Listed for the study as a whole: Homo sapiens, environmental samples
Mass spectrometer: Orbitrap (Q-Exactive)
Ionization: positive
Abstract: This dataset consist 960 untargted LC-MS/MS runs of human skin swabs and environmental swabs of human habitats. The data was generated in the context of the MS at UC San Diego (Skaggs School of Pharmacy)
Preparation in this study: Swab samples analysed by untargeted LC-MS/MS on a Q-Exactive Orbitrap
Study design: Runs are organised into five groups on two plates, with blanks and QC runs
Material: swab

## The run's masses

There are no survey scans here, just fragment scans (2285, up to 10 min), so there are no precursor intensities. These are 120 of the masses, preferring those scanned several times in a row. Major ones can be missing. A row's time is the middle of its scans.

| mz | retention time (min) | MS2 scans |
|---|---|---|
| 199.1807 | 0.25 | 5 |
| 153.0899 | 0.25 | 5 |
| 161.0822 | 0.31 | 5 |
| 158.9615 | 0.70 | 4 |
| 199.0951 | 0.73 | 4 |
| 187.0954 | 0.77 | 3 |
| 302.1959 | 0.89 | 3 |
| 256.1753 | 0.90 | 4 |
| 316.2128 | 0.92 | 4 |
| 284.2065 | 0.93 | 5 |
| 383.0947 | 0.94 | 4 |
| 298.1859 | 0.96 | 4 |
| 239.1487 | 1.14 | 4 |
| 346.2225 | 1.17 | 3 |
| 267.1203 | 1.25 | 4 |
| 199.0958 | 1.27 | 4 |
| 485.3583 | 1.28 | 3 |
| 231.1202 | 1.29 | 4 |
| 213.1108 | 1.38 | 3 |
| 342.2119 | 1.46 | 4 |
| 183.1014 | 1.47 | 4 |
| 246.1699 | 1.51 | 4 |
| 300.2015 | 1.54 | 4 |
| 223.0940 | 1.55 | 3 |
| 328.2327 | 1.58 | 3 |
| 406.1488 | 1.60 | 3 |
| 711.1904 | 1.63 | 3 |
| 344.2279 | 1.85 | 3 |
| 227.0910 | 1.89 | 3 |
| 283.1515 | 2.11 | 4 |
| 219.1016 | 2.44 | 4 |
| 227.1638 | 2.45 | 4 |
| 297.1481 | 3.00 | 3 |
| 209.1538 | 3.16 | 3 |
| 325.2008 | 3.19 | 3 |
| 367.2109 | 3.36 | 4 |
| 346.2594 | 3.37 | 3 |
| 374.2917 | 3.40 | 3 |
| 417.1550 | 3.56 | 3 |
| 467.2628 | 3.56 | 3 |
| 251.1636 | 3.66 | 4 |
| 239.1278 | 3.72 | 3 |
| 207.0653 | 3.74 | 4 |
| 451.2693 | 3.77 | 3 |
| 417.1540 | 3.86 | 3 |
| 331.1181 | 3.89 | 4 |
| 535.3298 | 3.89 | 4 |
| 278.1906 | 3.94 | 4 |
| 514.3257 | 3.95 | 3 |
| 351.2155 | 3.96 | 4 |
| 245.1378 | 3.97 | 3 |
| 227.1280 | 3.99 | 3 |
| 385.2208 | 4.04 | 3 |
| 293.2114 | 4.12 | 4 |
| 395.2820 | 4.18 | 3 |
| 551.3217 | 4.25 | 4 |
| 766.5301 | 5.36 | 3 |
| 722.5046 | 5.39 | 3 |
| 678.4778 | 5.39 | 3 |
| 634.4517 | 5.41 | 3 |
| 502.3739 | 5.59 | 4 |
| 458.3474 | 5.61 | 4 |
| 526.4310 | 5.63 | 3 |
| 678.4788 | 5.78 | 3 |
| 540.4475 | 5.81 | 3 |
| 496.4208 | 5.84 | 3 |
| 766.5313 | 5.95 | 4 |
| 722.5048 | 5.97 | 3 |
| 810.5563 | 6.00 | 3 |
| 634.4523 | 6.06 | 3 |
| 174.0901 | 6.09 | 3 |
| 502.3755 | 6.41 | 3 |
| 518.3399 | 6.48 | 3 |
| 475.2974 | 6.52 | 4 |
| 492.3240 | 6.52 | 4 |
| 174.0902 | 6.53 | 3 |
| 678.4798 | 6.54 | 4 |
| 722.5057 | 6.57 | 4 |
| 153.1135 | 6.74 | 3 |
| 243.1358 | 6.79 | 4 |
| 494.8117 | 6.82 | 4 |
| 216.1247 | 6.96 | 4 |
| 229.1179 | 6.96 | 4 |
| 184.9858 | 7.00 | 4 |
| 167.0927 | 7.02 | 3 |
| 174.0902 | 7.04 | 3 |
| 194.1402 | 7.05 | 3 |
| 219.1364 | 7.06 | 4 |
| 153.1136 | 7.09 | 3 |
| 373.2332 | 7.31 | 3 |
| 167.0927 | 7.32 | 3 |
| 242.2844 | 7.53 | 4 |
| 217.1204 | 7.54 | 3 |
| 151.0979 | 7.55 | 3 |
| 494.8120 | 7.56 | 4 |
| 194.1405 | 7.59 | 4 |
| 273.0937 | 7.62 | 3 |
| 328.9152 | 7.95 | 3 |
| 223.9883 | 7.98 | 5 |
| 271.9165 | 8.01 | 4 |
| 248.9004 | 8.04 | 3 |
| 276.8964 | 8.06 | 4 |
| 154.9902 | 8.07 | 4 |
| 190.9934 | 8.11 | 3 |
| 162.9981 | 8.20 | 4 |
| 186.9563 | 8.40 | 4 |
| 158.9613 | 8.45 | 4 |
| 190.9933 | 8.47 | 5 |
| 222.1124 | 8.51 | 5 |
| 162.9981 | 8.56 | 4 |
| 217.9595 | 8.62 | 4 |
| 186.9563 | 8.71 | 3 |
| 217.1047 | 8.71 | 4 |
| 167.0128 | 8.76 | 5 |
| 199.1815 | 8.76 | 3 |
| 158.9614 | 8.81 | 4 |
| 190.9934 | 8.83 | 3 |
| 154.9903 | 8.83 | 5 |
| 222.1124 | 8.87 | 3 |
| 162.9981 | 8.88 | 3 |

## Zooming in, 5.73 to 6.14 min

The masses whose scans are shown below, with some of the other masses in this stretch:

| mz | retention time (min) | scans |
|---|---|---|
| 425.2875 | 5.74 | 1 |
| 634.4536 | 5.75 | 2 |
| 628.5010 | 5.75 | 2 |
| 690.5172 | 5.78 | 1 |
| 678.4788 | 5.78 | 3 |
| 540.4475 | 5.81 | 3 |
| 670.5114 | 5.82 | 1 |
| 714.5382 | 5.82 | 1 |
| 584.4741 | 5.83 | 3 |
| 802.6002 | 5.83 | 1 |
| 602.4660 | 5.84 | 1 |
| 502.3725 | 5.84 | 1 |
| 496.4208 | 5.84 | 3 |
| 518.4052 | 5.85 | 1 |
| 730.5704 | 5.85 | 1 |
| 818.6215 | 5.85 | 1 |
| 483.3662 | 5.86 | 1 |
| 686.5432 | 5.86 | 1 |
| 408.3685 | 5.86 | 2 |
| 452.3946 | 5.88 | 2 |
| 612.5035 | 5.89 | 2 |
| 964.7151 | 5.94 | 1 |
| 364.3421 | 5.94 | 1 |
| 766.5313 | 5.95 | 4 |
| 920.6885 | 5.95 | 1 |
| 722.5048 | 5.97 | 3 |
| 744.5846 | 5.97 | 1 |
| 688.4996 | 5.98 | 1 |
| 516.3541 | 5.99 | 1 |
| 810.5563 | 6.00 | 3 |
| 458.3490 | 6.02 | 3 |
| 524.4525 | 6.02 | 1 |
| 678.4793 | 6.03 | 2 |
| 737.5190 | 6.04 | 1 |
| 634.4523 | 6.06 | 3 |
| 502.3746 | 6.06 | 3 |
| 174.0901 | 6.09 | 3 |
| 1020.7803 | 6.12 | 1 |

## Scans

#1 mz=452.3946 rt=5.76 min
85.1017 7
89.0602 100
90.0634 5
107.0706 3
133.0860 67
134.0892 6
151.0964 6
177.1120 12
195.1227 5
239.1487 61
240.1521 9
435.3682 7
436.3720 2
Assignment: [M+NH4]+ of C24H50O6; probably CCCCCCCCCCCCCCOCCOCCOCCOCCOCCO or a near isomer. Estimated probability 0.74. Likely class: Organooxygen compounds.
Peak formulas, by exact mass:
- 85.1017: C6H13+
- 151.0964: C6H15O4+
- 195.1227: C8H19O5+
- 239.1487: C10H23O6+
- 435.3682: C24H51O6+ (NH3 lost)

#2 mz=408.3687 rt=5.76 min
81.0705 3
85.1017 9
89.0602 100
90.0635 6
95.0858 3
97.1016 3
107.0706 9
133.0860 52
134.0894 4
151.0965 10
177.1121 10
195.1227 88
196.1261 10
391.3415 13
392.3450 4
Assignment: Tentatively 2-[2-[2-(2-tetradecoxyethoxy)ethoxy]ethoxy]ethanol, CCCCCCCCCCCCCCOCCOCCOCCOCCO or a related isomer (C22H46O5, [M+NH4]+). Estimated probability 0.69. Likely class: Organooxygen compounds.
Peak formulas, by exact mass:
- 85.1017: C6H13+
- 107.0706: C4H11O3+
- 151.0965: C6H15O4+
- 195.1227: C8H19O5+
- 391.3415: C22H47O5+ (NH3 lost)

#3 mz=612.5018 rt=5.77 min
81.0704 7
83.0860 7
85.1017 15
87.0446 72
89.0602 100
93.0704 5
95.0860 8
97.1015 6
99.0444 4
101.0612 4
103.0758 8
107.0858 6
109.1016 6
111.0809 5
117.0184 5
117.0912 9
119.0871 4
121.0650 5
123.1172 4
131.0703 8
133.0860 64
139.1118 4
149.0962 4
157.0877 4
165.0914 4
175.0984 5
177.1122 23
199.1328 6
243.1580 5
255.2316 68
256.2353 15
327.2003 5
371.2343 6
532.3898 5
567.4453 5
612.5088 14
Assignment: Ion C32H70NO9+, likely [M+NH4]+ of C32H66O9; structure open. Estimated probability 0.80. Likely class: Organooxygen compounds. A better scan would help confirm this.
Chance of each structure for C32H66O9 [M+NH4]+:
- CCCCCCCCCCCCCCCCOCCOCCOCCOCCOCCOCCOCCOCCO, p=38%
- other, p=62%
Peak formulas, by exact mass:
- 81.0704: C6H9+
- 83.0860: C6H11+
- 85.1017: C6H13+
- 87.0446: C4H7O2+
- 93.0704: C7H9+
- 95.0860: C7H11+
- 97.1015: C7H13+
- 99.0444: C5H7O2+
- 103.0758: C5H11O2+
- 107.0858: C8H11+
- 109.1016: C8H13+
- 111.0809: C7H11O+
- 117.0184: C4H5O4+
- 117.0912: C6H13O2+
- 121.0650: C8H9O+
- 131.0703: C6H11O3+
- 139.1118: C9H15O+
- 149.0962: C10H13O+
- 199.1328: C11H19O3+
- 255.2316: C16H31O2+
- 327.2003: C14H31O8+
- 567.4453: C30H63O9+ (C2H7N lost)
- 612.5088: C32H70NO9+ precursor

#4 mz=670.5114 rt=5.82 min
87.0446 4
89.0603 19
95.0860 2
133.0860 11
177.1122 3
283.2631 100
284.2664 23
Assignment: Ion C34H72NO11+, likely [M+NH4]+ of C34H68O11; structure open. A better scan would help confirm this. Estimated probability 0.87.
Chance of each structure for C34H68O11 [M+NH4]+:
- CCCCCCCCCCCCCCCC(=O)OCCOCCOCCOCCOCCOCCOCCOCCOCCO, p=31%
- other, p=69%
Peak formulas, by exact mass:
- 87.0446: C4H7O2+
- 89.0603: C4H9O2+
- 283.2631: C18H35O2+

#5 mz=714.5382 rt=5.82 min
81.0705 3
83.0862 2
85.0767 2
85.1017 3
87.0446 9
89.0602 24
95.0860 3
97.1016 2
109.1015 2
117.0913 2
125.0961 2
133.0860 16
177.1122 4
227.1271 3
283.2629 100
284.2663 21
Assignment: Tentatively CCCCCCCCCCCCCCCC(=O)OCCOCCOCCOCCOCCOCCOCCOCCOCCOCCO or a related isomer (C36H72O12, [M+NH4]+). A better scan would help confirm this. Estimated probability 0.55.
Peak formulas, by exact mass:
- 87.0446: C4H7O2+
- 89.0602: C4H9O2+
- 177.1122: C8H17O4+
- 283.2629: C18H35O2+

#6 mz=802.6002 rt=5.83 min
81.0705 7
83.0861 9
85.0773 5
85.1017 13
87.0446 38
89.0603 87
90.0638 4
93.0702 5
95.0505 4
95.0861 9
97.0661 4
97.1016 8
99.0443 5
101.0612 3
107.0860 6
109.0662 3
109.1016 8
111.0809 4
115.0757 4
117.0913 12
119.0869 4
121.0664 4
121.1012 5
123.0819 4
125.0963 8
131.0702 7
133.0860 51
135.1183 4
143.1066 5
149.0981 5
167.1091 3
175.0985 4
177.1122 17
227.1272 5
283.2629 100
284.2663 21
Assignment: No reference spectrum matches. No confident formula. Low-mass fragments fit 143.1066 C8H15O2+, 131.0702 C6H11O3+, 117.0913 C6H13O2+, 109.1016 C8H13+, 107.0860 C8H11+, 97.1016 C7H13+, 95.0861 C7H11+, 89.0603 C4H9O2+, 87.0446 C4H7O2+, 85.1017 C6H13+, 83.0861 C6H11+, 81.0705 C6H9+. Often a marker: 89.0603 (polyethylene glycol unit); isomers are possible.

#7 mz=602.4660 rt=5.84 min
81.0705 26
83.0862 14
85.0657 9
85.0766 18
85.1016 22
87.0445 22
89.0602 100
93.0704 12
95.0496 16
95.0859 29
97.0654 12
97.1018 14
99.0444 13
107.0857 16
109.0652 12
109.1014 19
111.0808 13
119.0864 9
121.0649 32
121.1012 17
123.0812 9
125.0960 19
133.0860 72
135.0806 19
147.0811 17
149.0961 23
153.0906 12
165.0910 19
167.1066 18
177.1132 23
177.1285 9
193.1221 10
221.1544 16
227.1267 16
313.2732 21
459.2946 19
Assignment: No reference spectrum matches. No confident formula. Low-mass fragments fit 149.0961 C10H13O+, 121.1012 C9H13+, 121.0649 C8H9O+, 111.0808 C7H11O+, 109.1014 C8H13+, 109.0652 C7H9O+, 107.0857 C8H11+, 99.0444 C5H7O2+, 97.1018 C7H13+, 97.0654 C6H9O+, 95.0859 C7H11+, 95.0496 C6H7O+, 93.0704 C7H9+, 89.0602 C4H9O2+, 87.0445 C4H7O2+, 85.1016 C6H13+, 85.0766 C4H9N2+, 83.0862 C6H11+, 81.0705 C6H9+. Often a marker: 89.0602 (polyethylene glycol unit); isomers are possible.

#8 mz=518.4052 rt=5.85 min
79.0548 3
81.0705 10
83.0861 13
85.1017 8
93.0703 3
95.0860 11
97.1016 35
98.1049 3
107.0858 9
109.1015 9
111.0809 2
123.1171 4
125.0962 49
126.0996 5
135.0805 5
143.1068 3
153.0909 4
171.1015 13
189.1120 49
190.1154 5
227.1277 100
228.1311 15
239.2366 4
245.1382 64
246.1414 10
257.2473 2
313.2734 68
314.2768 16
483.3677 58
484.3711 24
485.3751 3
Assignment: Ion formula probably C28H56NO7+.
Peak formulas, by exact mass:
- 81.0705: C6H9+
- 83.0861: C6H11+
- 85.1017: C6H13+
- 95.0860: C7H11+
- 97.1016: C7H13+
- 107.0858: C8H11+
- 109.1015: C8H13+
- 171.1015: C9H15O3+
- 189.1120: C9H17O4+
- 227.1277: C12H19O4+
- 245.1382: C12H21O5+
- 313.2734: C19H37O3+
- 483.3677: C28H51O6+ (H2O + NH3 lost)

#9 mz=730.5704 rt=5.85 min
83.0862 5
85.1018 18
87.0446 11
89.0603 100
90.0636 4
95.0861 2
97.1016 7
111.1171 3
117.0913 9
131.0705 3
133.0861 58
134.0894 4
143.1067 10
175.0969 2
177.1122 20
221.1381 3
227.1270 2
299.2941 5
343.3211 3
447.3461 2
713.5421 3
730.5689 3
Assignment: Tentatively CCCCCCCCCCCCCCCOCCOCCOCCOCCOCCOCCOCCOCCOCCOCCOCCO or a related isomer (C37H76O12, [M+NH4]+). Estimated probability 0.52. Likely class: Organooxygen compounds.
Chance of each structure for C37H76O12 [M+NH4]+:
- CCCCCCCCCCCCCCCOCCOCCOCCOCCOCCOCCOCCOCCOCCOCCOCCO, p=41%
- other, p=59%
Peak formulas, by exact mass:
- 83.0862: C6H11+
- 85.1018: C6H13+
- 87.0446: C4H7O2+
- 89.0603: C4H9O2+
- 97.1016: C7H13+
- 117.0913: C6H13O2+
- 143.1067: C8H15O2+
- 177.1122: C8H17O4+
- 299.2941: C19H39O2+
- 730.5689: C37H80NO12+ precursor

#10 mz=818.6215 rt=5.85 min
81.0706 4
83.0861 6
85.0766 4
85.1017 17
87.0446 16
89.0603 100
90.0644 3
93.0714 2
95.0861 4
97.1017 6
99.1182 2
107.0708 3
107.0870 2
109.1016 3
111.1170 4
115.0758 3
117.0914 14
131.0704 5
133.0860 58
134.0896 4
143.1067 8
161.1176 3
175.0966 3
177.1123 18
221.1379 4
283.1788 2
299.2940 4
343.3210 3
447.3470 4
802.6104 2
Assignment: Ion C41H88NO14+, likely [M+NH4]+ of C41H84O14; structure open. Estimated probability 0.82.
Chance of each structure for C41H84O14 [M+NH4]+:
- CCCCCCCCCCCCCCCOCCOCCOCCOCCOCCOCCOCCOCCOCCOCCOCCOCCOCCO, p=50%
- other, p=50%
Peak formulas, by exact mass:
- 83.0861: C6H11+
- 85.1017: C6H13+
- 87.0446: C4H7O2+
- 89.0603: C4H9O2+
- 95.0861: C7H11+
- 97.1017: C7H13+
- 117.0914: C6H13O2+
- 131.0704: C6H11O3+
- 143.1067: C8H15O2+
- 177.1123: C8H17O4+
- 299.2940: C19H39O2+
- 447.3470: C28H47O4+

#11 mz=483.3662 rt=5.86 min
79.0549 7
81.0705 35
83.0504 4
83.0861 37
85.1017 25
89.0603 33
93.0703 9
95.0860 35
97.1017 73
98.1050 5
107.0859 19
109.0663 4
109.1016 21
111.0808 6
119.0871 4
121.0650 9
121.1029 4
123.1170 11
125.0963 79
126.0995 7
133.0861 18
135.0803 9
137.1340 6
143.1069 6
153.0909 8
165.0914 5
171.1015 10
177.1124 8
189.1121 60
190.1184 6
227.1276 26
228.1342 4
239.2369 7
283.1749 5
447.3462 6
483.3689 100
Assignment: Ion formula probably C28H51O6+. May be an in-source fragment. Estimated probability 0.75.
Peak formulas, by exact mass:
- 79.0549: C6H7+
- 81.0705: C6H9+
- 83.0861: C6H11+
- 85.1017: C6H13+
- 93.0703: C7H9+
- 95.0860: C7H11+
- 97.1017: C7H13+
- 107.0859: C8H11+
- 109.1016: C8H13+
- 111.0808: C7H11O+
- 121.0650: C8H9O+
- 123.1170: C9H15+
- 143.1069: C8H15O2+
- 153.0909: C9H13O2+
- 165.0914: C10H13O2+
- 171.1015: C9H15O3+
- 189.1121: C9H17O4+
- 227.1276: C12H19O4+
- 239.2369: C16H31O+
- 447.3462: C28H47O4+ (2 H2O lost)
- 483.3689: C28H51O6+ precursor

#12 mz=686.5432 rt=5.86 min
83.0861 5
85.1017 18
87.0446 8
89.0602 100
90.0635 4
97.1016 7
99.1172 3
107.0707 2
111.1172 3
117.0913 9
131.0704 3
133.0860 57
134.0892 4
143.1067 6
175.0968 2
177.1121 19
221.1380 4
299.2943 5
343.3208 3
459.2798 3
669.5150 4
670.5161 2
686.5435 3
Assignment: Tentatively CCCCCCCCCCCCCCCOCCOCCOCCOCCOCCOCCOCCOCCOCCOCCO or a related isomer (C35H72O11, [M+NH4]+). Estimated probability 0.62. Likely class: Organooxygen compounds.
Peak formulas, by exact mass:
- 83.0861: C6H11+
- 85.1017: C6H13+
- 87.0446: C4H7O2+
- 89.0602: C4H9O2+
- 97.1016: C7H13+
- 117.0913: C6H13O2+
- 143.1067: C8H15O2+
- 177.1121: C8H17O4+
- 299.2943: C19H39O2+
- 686.5435: C35H76NO11+ precursor

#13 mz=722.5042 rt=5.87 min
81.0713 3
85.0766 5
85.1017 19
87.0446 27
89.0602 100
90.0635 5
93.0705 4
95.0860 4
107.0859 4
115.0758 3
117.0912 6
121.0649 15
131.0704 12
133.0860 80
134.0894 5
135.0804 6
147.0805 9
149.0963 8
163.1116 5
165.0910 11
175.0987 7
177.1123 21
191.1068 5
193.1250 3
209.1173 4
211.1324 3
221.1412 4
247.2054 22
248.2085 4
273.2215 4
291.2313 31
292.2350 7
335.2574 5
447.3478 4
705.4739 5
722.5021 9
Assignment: Tentatively CCCCCCCCCc1ccc(OCCOCCOCCOCCOCCOCCOCCOCCOCCOCCOCCO)cc1 or a related isomer (C37H68O12, [M+NH4]+). Estimated probability 0.52. Likely class: Phenol ethers.
Chance of each structure for C37H68O12 [M+NH4]+:
- CCCCCCCCCc1ccc(OCCOCCOCCOCCOCCOCCOCCOCCOCCOCCOCCO)cc1, p=34%
- CCCCCCC(C)(C)c1ccc(OCCOCCOCCOCCOCCOCCOCCOCCOCCOCCOCCO)cc1, p=9%
- CCC(C)CCC(CC)c1ccc(OCCOCCOCCOCCOCCOCCOCCOCCOCCOCCOCCO)cc1, p=4%
- other, p=53%
Peak formulas, by exact mass:
- 85.1017: C6H13+
- 87.0446: C4H7O2+
- 89.0602: C4H9O2+
- 117.0912: C6H13O2+
- 121.0649: C8H9O+
- 131.0704: C6H11O3+
- 147.0805: C10H11O+
- 149.0963: C10H13O+
- 163.1116: C11H15O+
- 165.0910: C10H13O2+
- 177.1123: C8H17O4+
- 191.1068: C12H15O2+
- 209.1173: C12H17O3+
- 247.2054: C17H27O+
- 291.2313: C19H31O2+
- 335.2574: C21H35O3+
- 722.5021: C37H72NO12+ precursor

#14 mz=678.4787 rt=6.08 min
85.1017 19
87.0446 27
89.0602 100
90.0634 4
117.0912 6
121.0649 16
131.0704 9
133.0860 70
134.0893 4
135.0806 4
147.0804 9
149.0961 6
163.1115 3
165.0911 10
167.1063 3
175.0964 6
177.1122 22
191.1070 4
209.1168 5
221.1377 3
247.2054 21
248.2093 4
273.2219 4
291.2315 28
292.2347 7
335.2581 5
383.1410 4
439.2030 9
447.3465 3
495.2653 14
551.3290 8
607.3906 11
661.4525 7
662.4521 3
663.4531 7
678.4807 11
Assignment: Tentatively CCCCCCCCCc1ccc(OCCOCCOCCOCCOCCOCCOCCOCCOCCOCCO)cc1 or a related isomer (C35H64O11, [M+NH4]+). Estimated probability 0.52.
Chance of each structure for C35H64O11 [M+NH4]+:
- CCCCCCCCCc1ccc(OCCOCCOCCOCCOCCOCCOCCOCCOCCOCCO)cc1, p=18%
- CCCCCCC(C)(C)c1ccc(OCCOCCOCCOCCOCCOCCOCCOCCOCCOCCO)cc1, p=14%
- CC(C)CC(C)CC(C)c1ccc(OCCOCCOCCOCCOCCOCCOCCOCCOCCOCCO)cc1, p=6%
- other, p=62%
Peak formulas, by exact mass:
- 85.1017: C6H13+
- 87.0446: C4H7O2+
- 89.0602: C4H9O2+
- 117.0912: C6H13O2+
- 121.0649: C8H9O+
- 131.0704: C6H11O3+
- 147.0804: C10H11O+
- 149.0961: C10H13O+
- 165.0911: C10H13O2+
- 175.0964: C8H15O4+
- 177.1122: C8H17O4+
- 209.1168: C12H17O3+
- 247.2054: C17H27O+
- 291.2315: C19H31O2+
- 335.2581: C21H35O3+
- 661.4525: C35H65O11+ (NH3 lost)
- 678.4807: C35H68NO11+ precursor

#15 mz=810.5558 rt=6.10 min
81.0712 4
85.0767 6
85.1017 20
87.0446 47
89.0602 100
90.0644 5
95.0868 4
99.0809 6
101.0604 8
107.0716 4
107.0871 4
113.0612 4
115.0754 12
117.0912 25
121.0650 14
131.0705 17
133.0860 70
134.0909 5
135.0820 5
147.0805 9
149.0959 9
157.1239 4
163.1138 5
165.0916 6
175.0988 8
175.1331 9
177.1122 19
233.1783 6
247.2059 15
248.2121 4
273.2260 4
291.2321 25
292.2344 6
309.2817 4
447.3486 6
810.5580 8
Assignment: Tentatively CCCCCCCCCc1ccc(OCCOCCOCCOCCOCCOCCOCCOCCOCCOCCOCCOCCOCCO)cc1 or a related isomer (C41H76O14, [M+NH4]+). Estimated probability 0.52.
Chance of each structure for C41H76O14 [M+NH4]+:
- CCCCCCCCCc1ccc(OCCOCCOCCOCCOCCOCCOCCOCCOCCOCCOCCOCCOCCO)cc1, p=23%
- CCCCCCC(C)(C)c1ccc(OCCOCCOCCOCCOCCOCCOCCOCCOCCOCCOCCOCCOCCO)cc1, p=5%
- CCC(C)CCC(CC)c1ccc(OCCOCCOCCOCCOCCOCCOCCOCCOCCOCCOCCOCCOCCO)cc1, p=5%
- CCCCCC(C)(CC)c1ccc(OCCOCCOCCOCCOCCOCCOCCOCCOCCOCCOCCOCCOCCO)cc1, p=3%
- other, p=64%
Peak formulas, by exact mass:
- 85.1017: C6H13+
- 87.0446: C4H7O2+
- 89.0602: C4H9O2+
- 99.0809: C6H11O+
- 101.0604: C5H9O2+
- 115.0754: C6H11O2+
- 117.0912: C6H13O2+
- 121.0650: C8H9O+
- 131.0705: C6H11O3+
- 147.0805: C10H11O+
- 149.0959: C10H13O+
- 165.0916: C10H13O2+
- 175.1331: C9H19O3+
- 177.1122: C8H17O4+
- 247.2059: C17H27O+
- 291.2321: C19H31O2+
- 810.5580: C41H80NO14+ precursor

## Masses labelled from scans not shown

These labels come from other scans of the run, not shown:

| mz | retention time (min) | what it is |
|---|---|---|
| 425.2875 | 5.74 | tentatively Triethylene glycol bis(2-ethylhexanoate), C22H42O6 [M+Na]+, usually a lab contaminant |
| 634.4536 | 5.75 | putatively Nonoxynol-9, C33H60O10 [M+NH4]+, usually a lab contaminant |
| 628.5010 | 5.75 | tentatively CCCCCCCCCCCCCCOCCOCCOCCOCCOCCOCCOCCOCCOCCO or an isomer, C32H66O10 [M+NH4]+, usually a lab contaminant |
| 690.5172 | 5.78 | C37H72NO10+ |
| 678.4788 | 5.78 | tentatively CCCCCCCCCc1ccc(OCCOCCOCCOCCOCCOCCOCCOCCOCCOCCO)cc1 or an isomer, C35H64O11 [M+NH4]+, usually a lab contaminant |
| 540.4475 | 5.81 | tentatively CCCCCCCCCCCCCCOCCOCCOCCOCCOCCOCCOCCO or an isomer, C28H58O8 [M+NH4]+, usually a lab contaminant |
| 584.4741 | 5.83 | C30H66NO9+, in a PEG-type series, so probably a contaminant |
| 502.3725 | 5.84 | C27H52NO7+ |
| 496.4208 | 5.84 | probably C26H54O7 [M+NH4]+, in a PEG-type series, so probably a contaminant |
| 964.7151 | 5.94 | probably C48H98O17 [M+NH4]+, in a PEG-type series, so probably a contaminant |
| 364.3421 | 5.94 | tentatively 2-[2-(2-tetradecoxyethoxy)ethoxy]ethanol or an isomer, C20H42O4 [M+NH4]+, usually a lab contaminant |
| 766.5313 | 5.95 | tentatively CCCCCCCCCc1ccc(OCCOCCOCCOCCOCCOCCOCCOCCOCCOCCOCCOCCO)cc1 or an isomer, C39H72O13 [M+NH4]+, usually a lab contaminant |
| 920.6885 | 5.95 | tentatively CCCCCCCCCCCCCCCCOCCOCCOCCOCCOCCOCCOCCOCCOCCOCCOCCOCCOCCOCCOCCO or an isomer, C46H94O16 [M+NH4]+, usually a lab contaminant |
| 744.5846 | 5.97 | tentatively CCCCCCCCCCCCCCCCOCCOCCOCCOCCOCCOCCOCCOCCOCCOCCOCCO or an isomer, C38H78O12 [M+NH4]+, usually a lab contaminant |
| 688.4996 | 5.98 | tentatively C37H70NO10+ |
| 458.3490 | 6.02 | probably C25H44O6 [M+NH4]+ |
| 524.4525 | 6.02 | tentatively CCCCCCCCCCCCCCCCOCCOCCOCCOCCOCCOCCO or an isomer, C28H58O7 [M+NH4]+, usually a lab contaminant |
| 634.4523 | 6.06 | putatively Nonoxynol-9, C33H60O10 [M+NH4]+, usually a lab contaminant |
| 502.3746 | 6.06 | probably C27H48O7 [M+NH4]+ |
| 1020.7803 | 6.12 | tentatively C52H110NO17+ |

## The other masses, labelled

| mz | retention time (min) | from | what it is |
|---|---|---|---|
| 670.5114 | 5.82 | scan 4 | probably C34H68O11 [M+NH4]+ |
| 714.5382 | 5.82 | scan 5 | tentatively CCCCCCCCCCCCCCCC(=O)OCCOCCOCCOCCOCCOCCOCCOCCOCCOCCO or an isomer, C36H72O12 [M+NH4]+, usually a lab contaminant |
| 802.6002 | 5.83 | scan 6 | not assigned |
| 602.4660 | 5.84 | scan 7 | not assigned |
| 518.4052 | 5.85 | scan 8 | tentatively C28H56NO7+ |
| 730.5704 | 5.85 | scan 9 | tentatively CCCCCCCCCCCCCCCOCCOCCOCCOCCOCCOCCOCCOCCOCCOCCOCCO or an isomer, C37H76O12 [M+NH4]+, usually a lab contaminant |
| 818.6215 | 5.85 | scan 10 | probably C41H84O14 [M+NH4]+, in a PEG-type series, so probably a contaminant |
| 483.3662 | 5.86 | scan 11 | tentatively C28H51O6+ |
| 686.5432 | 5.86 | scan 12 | tentatively CCCCCCCCCCCCCCCOCCOCCOCCOCCOCCOCCOCCOCCOCCOCCO or an isomer, C35H72O11 [M+NH4]+, usually a lab contaminant |
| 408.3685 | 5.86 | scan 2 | tentatively 2-[2-[2-(2-tetradecoxyethoxy)ethoxy]ethoxy]ethanol or an isomer, C22H46O5 [M+NH4]+, usually a lab contaminant |
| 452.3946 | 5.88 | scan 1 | likely CCCCCCCCCCCCCCOCCOCCOCCOCCOCCO or an isomer, C24H50O6 [M+NH4]+, usually a lab contaminant |
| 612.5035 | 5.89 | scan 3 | probably C32H66O9 [M+NH4]+, in a PEG-type series, so probably a contaminant |
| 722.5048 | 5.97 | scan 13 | tentatively CCCCCCCCCc1ccc(OCCOCCOCCOCCOCCOCCOCCOCCOCCOCCOCCO)cc1 or an isomer, C37H68O12 [M+NH4]+, usually a lab contaminant |
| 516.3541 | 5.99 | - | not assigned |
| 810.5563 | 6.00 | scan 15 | tentatively CCCCCCCCCc1ccc(OCCOCCOCCOCCOCCOCCOCCOCCOCCOCCOCCOCCOCCO)cc1 or an isomer, C41H76O14 [M+NH4]+, usually a lab contaminant |
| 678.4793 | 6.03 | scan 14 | tentatively CCCCCCCCCc1ccc(OCCOCCOCCOCCOCCOCCOCCOCCOCCOCCO)cc1 or an isomer, C35H64O11 [M+NH4]+, usually a lab contaminant |
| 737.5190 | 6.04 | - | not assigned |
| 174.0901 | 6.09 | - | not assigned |